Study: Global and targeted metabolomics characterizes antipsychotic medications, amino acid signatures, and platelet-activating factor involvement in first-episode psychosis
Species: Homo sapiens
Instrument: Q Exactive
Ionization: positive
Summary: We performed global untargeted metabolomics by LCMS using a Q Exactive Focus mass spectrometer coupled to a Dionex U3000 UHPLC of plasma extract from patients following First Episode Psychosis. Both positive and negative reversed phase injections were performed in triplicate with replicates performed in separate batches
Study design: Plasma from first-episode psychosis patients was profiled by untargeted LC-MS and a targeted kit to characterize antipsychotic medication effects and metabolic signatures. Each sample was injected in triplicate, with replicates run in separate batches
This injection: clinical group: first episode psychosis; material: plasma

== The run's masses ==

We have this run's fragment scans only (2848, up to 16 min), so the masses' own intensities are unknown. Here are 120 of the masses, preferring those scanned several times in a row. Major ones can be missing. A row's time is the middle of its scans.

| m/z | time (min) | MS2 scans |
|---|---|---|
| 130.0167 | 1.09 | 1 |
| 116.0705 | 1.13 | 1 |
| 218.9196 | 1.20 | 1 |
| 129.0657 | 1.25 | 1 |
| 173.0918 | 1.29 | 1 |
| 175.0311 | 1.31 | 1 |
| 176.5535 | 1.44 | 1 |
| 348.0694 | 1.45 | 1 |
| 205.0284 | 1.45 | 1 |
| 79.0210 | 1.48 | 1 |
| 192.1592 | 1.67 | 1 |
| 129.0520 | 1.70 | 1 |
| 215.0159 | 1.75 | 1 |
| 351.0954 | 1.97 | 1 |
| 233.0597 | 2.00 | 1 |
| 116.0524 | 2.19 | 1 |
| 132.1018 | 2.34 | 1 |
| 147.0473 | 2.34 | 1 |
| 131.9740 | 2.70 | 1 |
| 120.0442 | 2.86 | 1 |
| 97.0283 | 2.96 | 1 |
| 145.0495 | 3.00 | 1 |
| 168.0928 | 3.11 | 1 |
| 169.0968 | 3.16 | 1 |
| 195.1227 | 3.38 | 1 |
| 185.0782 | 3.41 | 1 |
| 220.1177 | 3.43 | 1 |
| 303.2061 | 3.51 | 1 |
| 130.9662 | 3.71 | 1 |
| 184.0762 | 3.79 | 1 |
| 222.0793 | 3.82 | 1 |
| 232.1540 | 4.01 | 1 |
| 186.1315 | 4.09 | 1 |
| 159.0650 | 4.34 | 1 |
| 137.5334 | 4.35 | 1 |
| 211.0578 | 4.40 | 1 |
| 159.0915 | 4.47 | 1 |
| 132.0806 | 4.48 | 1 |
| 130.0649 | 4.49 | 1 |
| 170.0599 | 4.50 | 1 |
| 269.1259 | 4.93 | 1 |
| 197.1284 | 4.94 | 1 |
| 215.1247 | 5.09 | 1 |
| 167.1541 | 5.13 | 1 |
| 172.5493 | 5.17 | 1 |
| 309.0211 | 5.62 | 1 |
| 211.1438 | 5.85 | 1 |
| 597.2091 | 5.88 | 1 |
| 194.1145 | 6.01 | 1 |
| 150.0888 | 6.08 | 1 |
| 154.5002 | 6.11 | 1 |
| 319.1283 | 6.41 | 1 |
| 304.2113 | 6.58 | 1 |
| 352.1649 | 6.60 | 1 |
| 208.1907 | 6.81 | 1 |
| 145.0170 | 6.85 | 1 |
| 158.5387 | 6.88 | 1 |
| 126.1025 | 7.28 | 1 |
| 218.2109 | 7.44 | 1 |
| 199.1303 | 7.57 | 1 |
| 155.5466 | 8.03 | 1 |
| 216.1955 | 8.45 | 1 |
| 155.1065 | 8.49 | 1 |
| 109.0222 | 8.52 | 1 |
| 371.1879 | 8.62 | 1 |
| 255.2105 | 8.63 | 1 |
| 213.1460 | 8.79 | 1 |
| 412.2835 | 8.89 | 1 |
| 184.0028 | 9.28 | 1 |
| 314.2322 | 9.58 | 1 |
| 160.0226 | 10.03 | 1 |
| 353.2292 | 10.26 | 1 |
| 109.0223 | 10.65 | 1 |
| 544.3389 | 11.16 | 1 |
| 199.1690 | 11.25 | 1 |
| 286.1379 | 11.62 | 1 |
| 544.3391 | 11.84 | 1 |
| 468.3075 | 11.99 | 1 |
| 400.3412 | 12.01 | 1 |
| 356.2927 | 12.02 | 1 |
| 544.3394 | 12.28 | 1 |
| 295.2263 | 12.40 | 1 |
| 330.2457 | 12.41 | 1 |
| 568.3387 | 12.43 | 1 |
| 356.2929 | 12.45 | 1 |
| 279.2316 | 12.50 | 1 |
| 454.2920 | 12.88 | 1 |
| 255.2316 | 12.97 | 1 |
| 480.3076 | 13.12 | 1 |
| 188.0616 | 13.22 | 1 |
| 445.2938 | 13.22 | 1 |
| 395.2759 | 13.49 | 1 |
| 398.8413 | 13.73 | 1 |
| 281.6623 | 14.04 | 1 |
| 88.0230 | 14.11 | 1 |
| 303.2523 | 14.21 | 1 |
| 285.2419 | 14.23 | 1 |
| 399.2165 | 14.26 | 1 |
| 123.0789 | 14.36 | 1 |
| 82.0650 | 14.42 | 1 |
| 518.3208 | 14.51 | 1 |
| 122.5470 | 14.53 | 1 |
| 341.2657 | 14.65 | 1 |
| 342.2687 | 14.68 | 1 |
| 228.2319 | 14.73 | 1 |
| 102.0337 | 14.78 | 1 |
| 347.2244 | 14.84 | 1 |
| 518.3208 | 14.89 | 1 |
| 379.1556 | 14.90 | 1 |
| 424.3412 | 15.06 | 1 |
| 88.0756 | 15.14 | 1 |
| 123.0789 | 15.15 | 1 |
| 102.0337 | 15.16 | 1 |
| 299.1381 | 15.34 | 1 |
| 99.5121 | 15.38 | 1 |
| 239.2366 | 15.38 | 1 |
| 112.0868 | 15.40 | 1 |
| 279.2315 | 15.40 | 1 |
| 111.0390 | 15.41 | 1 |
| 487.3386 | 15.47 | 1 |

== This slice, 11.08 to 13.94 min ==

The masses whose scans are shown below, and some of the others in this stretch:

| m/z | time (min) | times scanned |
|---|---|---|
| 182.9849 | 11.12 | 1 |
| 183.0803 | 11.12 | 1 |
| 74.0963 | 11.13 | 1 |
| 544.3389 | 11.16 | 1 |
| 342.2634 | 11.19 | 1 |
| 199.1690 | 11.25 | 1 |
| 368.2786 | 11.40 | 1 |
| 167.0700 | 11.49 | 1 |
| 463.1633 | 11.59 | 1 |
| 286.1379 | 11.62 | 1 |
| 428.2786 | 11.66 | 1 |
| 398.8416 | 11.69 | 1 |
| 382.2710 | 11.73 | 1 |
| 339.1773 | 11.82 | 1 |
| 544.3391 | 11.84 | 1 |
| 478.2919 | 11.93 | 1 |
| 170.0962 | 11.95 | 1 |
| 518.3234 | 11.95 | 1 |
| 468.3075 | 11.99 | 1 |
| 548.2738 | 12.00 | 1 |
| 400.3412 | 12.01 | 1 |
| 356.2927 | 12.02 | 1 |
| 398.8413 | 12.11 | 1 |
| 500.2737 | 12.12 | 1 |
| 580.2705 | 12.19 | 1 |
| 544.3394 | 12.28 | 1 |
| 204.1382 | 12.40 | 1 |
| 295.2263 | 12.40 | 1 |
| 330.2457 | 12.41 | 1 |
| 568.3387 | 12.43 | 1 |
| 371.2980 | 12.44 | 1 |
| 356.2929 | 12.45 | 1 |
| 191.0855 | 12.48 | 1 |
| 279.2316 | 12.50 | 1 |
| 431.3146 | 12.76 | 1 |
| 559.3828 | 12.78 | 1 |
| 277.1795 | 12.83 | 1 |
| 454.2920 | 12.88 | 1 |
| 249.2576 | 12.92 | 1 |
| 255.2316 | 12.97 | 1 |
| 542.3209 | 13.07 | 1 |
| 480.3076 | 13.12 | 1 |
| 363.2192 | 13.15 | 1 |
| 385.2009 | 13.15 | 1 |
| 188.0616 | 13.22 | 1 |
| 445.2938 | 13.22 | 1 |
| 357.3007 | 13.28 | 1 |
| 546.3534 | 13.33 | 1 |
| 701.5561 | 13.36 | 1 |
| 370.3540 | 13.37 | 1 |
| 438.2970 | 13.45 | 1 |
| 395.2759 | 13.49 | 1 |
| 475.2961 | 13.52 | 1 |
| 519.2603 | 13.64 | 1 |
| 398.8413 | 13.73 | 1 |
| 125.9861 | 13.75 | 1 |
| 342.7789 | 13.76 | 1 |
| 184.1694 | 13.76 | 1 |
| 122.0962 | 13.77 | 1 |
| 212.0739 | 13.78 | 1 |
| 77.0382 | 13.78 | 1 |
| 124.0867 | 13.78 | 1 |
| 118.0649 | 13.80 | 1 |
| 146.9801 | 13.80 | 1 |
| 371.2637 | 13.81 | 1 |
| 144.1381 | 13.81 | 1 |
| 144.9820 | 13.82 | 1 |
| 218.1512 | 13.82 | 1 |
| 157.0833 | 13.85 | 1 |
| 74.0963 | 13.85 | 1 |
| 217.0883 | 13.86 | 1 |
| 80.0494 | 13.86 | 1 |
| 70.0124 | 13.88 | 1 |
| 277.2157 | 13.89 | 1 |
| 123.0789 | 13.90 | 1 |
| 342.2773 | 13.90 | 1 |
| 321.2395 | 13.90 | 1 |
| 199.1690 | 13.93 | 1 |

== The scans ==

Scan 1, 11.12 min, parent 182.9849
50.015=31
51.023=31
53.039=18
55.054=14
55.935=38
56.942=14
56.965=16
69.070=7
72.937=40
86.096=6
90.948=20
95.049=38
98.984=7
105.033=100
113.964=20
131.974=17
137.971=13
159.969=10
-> Reads as inorganic or metal-containing ion. This scan alone may not settle the call. (p = 0.78)

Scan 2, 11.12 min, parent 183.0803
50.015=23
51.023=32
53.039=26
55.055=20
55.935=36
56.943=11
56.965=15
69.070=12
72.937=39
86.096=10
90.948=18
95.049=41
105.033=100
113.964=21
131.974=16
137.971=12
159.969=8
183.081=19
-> [M+H]+ of C13H10O; best candidate, uncertain: Benzophenone, O=C(c1ccccc1)c1ccccc1. (p = 0.65). Likely class: Benzene and substituted derivatives.
Fragment ions:
  183.081 C13H11O+ (precursor)
  105.033 C7H5O+ loss of C6H6
  95.049 C6H7O+ loss of C7H4
  53.039 C4H5+
  51.023 C4H3+
  50.015 C4H2+•
Candidates for C13H10O [M+H]+, with the chance of each:
  Benzophenone, O=C(c1ccccc1)c1ccccc1: 0.65
  C=C1C=CC=C1C(=O)c1ccccc1 (in silico): 0.03
  none of these: 0.32

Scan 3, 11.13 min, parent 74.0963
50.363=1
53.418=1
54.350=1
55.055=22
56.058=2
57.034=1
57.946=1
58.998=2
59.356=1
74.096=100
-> Best ion formula, uncertain: C4H12N+.

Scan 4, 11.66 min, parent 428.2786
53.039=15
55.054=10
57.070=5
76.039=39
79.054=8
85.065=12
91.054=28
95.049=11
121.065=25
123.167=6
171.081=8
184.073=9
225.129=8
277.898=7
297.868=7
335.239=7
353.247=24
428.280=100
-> Best ion formula, uncertain: C26H38NO4+. (p = 0.76).
Fragment ions:
  428.280 C26H38NO4+ (precursor)
  353.247 C24H33O2+ loss of C2H5NO2
  171.081 C12H11O+
  121.065 C8H9O+
  95.049 C6H7O+
  91.054 C7H7+
  85.065 C5H9O+
  79.054 C6H7+
  76.039 C2H6NO2+
  57.070 C4H9+
  55.054 C4H7+
  53.039 C4H5+

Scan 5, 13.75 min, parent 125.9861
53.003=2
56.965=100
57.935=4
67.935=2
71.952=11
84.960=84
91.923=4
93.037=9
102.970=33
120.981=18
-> Reads as inorganic or metal-containing ion. (p = 0.80)

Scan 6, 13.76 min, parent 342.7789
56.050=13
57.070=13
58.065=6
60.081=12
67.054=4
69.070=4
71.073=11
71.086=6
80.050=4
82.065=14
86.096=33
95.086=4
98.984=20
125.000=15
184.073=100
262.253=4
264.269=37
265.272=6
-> Low-mass fragments fit 86.096 C5H12N+, 82.065 C5H8N+, 71.086 C5H11+, 60.081 C3H10N+, 58.065 C3H8N+, 57.070 C4H9+, 56.050 C3H6N+.

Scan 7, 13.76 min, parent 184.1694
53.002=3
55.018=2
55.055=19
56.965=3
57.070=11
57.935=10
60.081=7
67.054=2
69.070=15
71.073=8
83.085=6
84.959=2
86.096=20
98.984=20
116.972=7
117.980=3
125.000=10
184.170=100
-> Best ion formula, uncertain: C11H22NO+. (p = 0.71).
Fragment ions:
  184.170 C11H22NO+ (precursor)
  86.096 C5H12N+ loss of C6H10O
  83.085 C6H11+
  69.070 C5H9+
  67.054 C5H7+
  60.081 C3H10N+
  57.070 C4H9+
  55.055 C4H7+
  55.018 C3H3O+
  53.002 C3HO+

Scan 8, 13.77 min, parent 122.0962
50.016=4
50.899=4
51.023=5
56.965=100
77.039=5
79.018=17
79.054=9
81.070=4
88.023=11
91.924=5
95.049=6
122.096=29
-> Ion formula C8H12N+; adduct and structure open. This scan alone may not settle the call. Some main peaks are unassigned, so the spectrum may be mixed.

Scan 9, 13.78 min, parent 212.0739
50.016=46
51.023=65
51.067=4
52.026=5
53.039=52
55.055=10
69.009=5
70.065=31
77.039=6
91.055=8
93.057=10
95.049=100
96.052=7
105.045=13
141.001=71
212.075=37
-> Best ion formula, uncertain: C10H14NO2S+. (p = 0.54).
Fragment ions:
  212.075 C10H14NO2S+ (precursor)
  141.001 C6H5O2S+ loss of C4H9N
  95.049 C6H7O+
  91.055 C7H7+
  77.039 C6H5+
  70.065 C4H8N+
  55.055 C4H7+
  53.039 C4H5+
  51.023 C4H3+
  50.016 C4H2+•
Candidates for C10H13NO2S [M+H]+, with the chance of each:
  1-(benzenesulfonyl)pyrrolidine, O=S(=O)(c1ccccc1)N1CCCC1: 0.44
  none of these: 0.56

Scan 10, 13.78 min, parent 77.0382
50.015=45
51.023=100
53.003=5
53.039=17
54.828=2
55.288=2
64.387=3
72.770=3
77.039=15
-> Best ion formula, uncertain: C6H5+. (p = 0.67).
Fragment ions:
  77.039 C6H5+ (precursor)
  51.023 C4H3+ loss of C2H2
  50.015 C4H2+•
Candidates for C6H6O [M+H-H2O]+, with the chance of each:
  Phenol, Oc1ccccc1: 0.39
  none of these: 0.61

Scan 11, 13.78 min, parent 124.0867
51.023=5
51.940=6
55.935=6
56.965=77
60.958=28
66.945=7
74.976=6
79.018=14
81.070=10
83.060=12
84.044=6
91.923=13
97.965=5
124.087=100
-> Reads as inorganic or metal-containing ion. (p = 0.80)

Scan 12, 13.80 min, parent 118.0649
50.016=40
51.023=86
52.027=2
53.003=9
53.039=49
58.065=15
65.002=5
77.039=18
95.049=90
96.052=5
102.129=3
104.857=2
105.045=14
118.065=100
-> Ion formula C8H8N+; adduct and structure open. (p = 0.99).
Fragment ions:
  118.065 C8H8N+ (precursor)
  77.039 C6H5+ loss of C2H3N
  53.039 C4H5+ loss of C4H3N
  51.023 C4H3+ loss of C4H5N
  50.016 C4H2+•

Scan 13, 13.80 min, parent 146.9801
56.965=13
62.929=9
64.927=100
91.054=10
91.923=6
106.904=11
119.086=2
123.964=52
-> Reads as inorganic or metal-containing ion. (p = 0.80)

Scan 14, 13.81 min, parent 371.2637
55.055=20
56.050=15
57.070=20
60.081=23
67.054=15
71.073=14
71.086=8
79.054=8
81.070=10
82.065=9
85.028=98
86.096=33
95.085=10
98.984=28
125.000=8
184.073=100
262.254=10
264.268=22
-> Low-mass fragments fit 95.085 C7H11+, 86.096 C5H12N+, 85.028 C4H5O2+, 82.065 C5H8N+, 81.070 C6H9+, 79.054 C6H7+, 71.086 C5H11+, 67.054 C5H7+, 60.081 C3H10N+, 57.070 C4H9+, 56.050 C3H6N+, 55.055 C4H7+.

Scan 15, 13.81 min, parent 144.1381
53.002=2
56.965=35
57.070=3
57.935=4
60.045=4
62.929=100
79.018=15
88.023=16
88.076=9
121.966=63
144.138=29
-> Ion formula C8H18NO+; adduct and structure open. This scan alone may not settle the call. Some main peaks are unassigned, so the spectrum may be mixed.

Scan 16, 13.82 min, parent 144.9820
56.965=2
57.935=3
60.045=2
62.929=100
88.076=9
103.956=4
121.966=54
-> Reads as inorganic or metal-containing ion. (p = 0.80)

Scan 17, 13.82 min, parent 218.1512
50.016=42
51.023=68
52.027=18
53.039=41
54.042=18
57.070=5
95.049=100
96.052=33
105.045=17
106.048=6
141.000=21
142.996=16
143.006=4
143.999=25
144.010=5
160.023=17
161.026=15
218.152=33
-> C12H21NNaO+; most likely C12H21NO as [M+Na]+. No structure assigned. Another ion of the same compound would help confirm this. (p = 0.70).
Fragment ions:
  218.152 C12H21NNaO+ (precursor)
  95.049 C6H7O+
  57.070 C4H9+
  53.039 C4H5+
  51.023 C4H3+
  50.016 C4H2+•

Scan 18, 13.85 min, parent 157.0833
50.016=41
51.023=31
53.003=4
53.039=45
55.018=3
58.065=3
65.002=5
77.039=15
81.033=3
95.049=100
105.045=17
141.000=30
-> Formula candidates: C6H14NaO3+ 0.13.

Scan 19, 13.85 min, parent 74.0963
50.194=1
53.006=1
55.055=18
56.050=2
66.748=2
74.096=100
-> Best ion formula, uncertain: C4H12N+.

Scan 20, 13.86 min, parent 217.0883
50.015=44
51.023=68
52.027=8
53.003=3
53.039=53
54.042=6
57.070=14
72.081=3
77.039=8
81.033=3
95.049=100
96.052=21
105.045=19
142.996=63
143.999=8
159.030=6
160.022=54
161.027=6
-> Low-mass fragments fit 95.049 C6H7O+, 57.070 C4H9+, 53.039 C4H5+, 51.023 C4H3+.

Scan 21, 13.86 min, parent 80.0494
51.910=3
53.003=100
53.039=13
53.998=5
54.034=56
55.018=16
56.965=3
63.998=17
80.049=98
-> Ion formula C5H6N+; adduct and structure open.

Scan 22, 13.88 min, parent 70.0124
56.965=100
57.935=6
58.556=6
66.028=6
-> Reads as inorganic or metal-containing ion. This scan alone may not settle the call. (p = 0.78)

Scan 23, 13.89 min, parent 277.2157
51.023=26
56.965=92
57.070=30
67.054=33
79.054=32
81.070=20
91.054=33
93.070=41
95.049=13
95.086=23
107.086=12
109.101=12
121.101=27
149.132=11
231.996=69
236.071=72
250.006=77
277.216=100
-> Ion formula C18H29O2+; adduct and structure open. (p = 0.99).
Fragment ions:
  277.216 C18H29O2+ (precursor)
  149.132 C11H17+
  121.101 C9H13+
  109.101 C8H13+
  107.086 C8H11+
  95.086 C7H11+
  95.049 C6H7O+
  93.070 C7H9+
  91.054 C7H7+
  81.070 C6H9+
  79.054 C6H7+
  67.054 C5H7+
  57.070 C4H9+
  51.023 C4H3+

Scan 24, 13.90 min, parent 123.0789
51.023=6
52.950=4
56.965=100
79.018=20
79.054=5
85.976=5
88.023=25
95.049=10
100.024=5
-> Low-mass fragments fit 95.049 C6H7O+, 79.054 C6H7+, 79.018 C5H3O+, 51.023 C4H3+.

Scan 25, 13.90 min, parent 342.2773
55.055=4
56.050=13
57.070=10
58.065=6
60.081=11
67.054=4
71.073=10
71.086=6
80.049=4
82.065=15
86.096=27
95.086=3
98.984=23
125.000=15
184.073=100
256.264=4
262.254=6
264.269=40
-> Low-mass fragments fit 86.096 C5H12N+, 82.065 C5H8N+, 71.086 C5H11+, 60.081 C3H10N+, 58.065 C3H8N+, 57.070 C4H9+, 56.050 C3H6N+.

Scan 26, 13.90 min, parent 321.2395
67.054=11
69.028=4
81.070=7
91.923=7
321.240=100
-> Best ion formula, uncertain: C18H34NaO3+. (p = 0.54).
Fragment ions:
  321.240 C18H34NaO3+ (precursor)
  81.070 C6H9+
  67.054 C5H7+

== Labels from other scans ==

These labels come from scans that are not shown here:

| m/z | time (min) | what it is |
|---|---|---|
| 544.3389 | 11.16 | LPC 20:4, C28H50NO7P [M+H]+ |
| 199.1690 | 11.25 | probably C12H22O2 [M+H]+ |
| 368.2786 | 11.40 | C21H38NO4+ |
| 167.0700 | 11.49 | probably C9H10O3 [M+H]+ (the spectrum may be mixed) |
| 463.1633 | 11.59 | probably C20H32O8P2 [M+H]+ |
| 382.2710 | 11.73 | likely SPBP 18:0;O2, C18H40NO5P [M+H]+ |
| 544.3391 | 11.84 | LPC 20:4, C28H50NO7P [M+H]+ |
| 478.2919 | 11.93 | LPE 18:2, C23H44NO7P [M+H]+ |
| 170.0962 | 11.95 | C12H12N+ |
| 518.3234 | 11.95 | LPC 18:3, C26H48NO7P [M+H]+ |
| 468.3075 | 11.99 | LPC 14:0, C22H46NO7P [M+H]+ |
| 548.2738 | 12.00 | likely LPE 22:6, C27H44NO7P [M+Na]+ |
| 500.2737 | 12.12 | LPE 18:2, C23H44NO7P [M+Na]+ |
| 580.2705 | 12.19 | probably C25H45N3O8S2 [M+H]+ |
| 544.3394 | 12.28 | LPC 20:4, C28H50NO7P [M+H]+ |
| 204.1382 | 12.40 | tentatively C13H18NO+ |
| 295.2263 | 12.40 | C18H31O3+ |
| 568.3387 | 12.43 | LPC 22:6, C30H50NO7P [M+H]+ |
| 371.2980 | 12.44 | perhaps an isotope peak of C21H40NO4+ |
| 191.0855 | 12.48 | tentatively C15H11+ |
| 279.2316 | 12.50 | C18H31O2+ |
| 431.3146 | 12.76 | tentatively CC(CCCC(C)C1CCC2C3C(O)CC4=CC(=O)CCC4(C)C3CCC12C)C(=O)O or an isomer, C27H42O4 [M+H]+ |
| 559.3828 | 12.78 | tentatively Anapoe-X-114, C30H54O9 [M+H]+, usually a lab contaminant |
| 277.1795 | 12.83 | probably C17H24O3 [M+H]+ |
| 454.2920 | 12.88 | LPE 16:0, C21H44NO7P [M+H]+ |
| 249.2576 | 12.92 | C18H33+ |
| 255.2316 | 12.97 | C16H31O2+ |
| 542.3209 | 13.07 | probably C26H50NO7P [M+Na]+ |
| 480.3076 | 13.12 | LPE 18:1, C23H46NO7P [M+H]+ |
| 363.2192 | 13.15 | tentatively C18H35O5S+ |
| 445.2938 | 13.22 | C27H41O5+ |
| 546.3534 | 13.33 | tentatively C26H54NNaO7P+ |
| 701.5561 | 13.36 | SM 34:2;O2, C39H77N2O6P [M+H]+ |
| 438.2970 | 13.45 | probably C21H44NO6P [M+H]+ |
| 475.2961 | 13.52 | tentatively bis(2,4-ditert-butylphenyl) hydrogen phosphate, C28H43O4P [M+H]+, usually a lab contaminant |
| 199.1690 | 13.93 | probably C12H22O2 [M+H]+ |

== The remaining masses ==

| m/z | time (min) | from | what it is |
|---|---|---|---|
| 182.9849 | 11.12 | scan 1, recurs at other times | probably an inorganic or metal-containing ion (perhaps background, or a peak's tail) |
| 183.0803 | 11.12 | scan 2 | tentatively Benzophenone, C13H10O [M+H]+, usually a lab contaminant |
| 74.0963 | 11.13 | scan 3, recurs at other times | tentatively C4H12N+ (perhaps background, or a peak's tail) |
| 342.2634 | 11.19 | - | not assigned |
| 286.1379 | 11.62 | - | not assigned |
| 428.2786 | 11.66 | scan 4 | tentatively C26H38NO4+ |
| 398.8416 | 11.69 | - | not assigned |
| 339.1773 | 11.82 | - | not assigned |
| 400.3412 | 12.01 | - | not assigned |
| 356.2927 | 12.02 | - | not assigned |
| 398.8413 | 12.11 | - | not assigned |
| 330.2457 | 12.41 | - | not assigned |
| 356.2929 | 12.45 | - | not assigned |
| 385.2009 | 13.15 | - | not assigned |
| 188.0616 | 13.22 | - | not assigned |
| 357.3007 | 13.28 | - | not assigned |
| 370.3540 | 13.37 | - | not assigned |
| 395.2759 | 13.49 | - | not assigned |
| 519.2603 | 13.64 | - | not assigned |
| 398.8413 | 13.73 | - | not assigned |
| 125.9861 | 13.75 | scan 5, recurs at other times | probably an inorganic or metal-containing ion (perhaps background, or a peak's tail) |
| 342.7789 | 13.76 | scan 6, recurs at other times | not assigned (perhaps background, or a peak's tail) |
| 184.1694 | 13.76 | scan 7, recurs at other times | tentatively C11H22NO+ (perhaps background, or a peak's tail) |
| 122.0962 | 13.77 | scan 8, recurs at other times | probably C8H12N+ (the spectrum may be mixed) (perhaps background, or a peak's tail) |
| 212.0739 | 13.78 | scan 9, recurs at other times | tentatively C10H14NO2S+ (perhaps background, or a peak's tail) |
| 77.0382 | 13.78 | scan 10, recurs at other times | tentatively C6H5+ (perhaps background, or a peak's tail) |
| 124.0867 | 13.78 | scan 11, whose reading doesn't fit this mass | not assigned |
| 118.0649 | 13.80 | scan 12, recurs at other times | C8H8N+ (perhaps background, or a peak's tail) |
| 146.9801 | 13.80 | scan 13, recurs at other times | probably an inorganic or metal-containing ion (perhaps background, or a peak's tail) |
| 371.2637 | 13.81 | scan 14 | not assigned |
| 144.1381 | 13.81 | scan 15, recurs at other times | probably C8H18NO+ (the spectrum may be mixed) (perhaps background, or a peak's tail) |
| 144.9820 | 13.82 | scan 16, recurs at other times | probably an inorganic or metal-containing ion (perhaps background, or a peak's tail) |
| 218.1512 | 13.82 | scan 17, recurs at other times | probably C12H21NO [M+Na]+ (perhaps background, or a peak's tail) |
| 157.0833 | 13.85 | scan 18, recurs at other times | not assigned (perhaps background, or a peak's tail) |
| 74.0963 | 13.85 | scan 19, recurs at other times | tentatively C4H12N+ (perhaps background, or a peak's tail) |
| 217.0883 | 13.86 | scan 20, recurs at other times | not assigned (perhaps background, or a peak's tail) |
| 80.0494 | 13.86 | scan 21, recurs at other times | probably C5H6N+ (perhaps background, or a peak's tail) |
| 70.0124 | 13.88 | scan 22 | probably an inorganic or metal-containing ion |
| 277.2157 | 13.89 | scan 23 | C18H29O2+ |
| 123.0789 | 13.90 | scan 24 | not assigned |
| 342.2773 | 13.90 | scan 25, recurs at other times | not assigned (perhaps background, or a peak's tail) |
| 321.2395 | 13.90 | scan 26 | tentatively C18H34NaO3+ |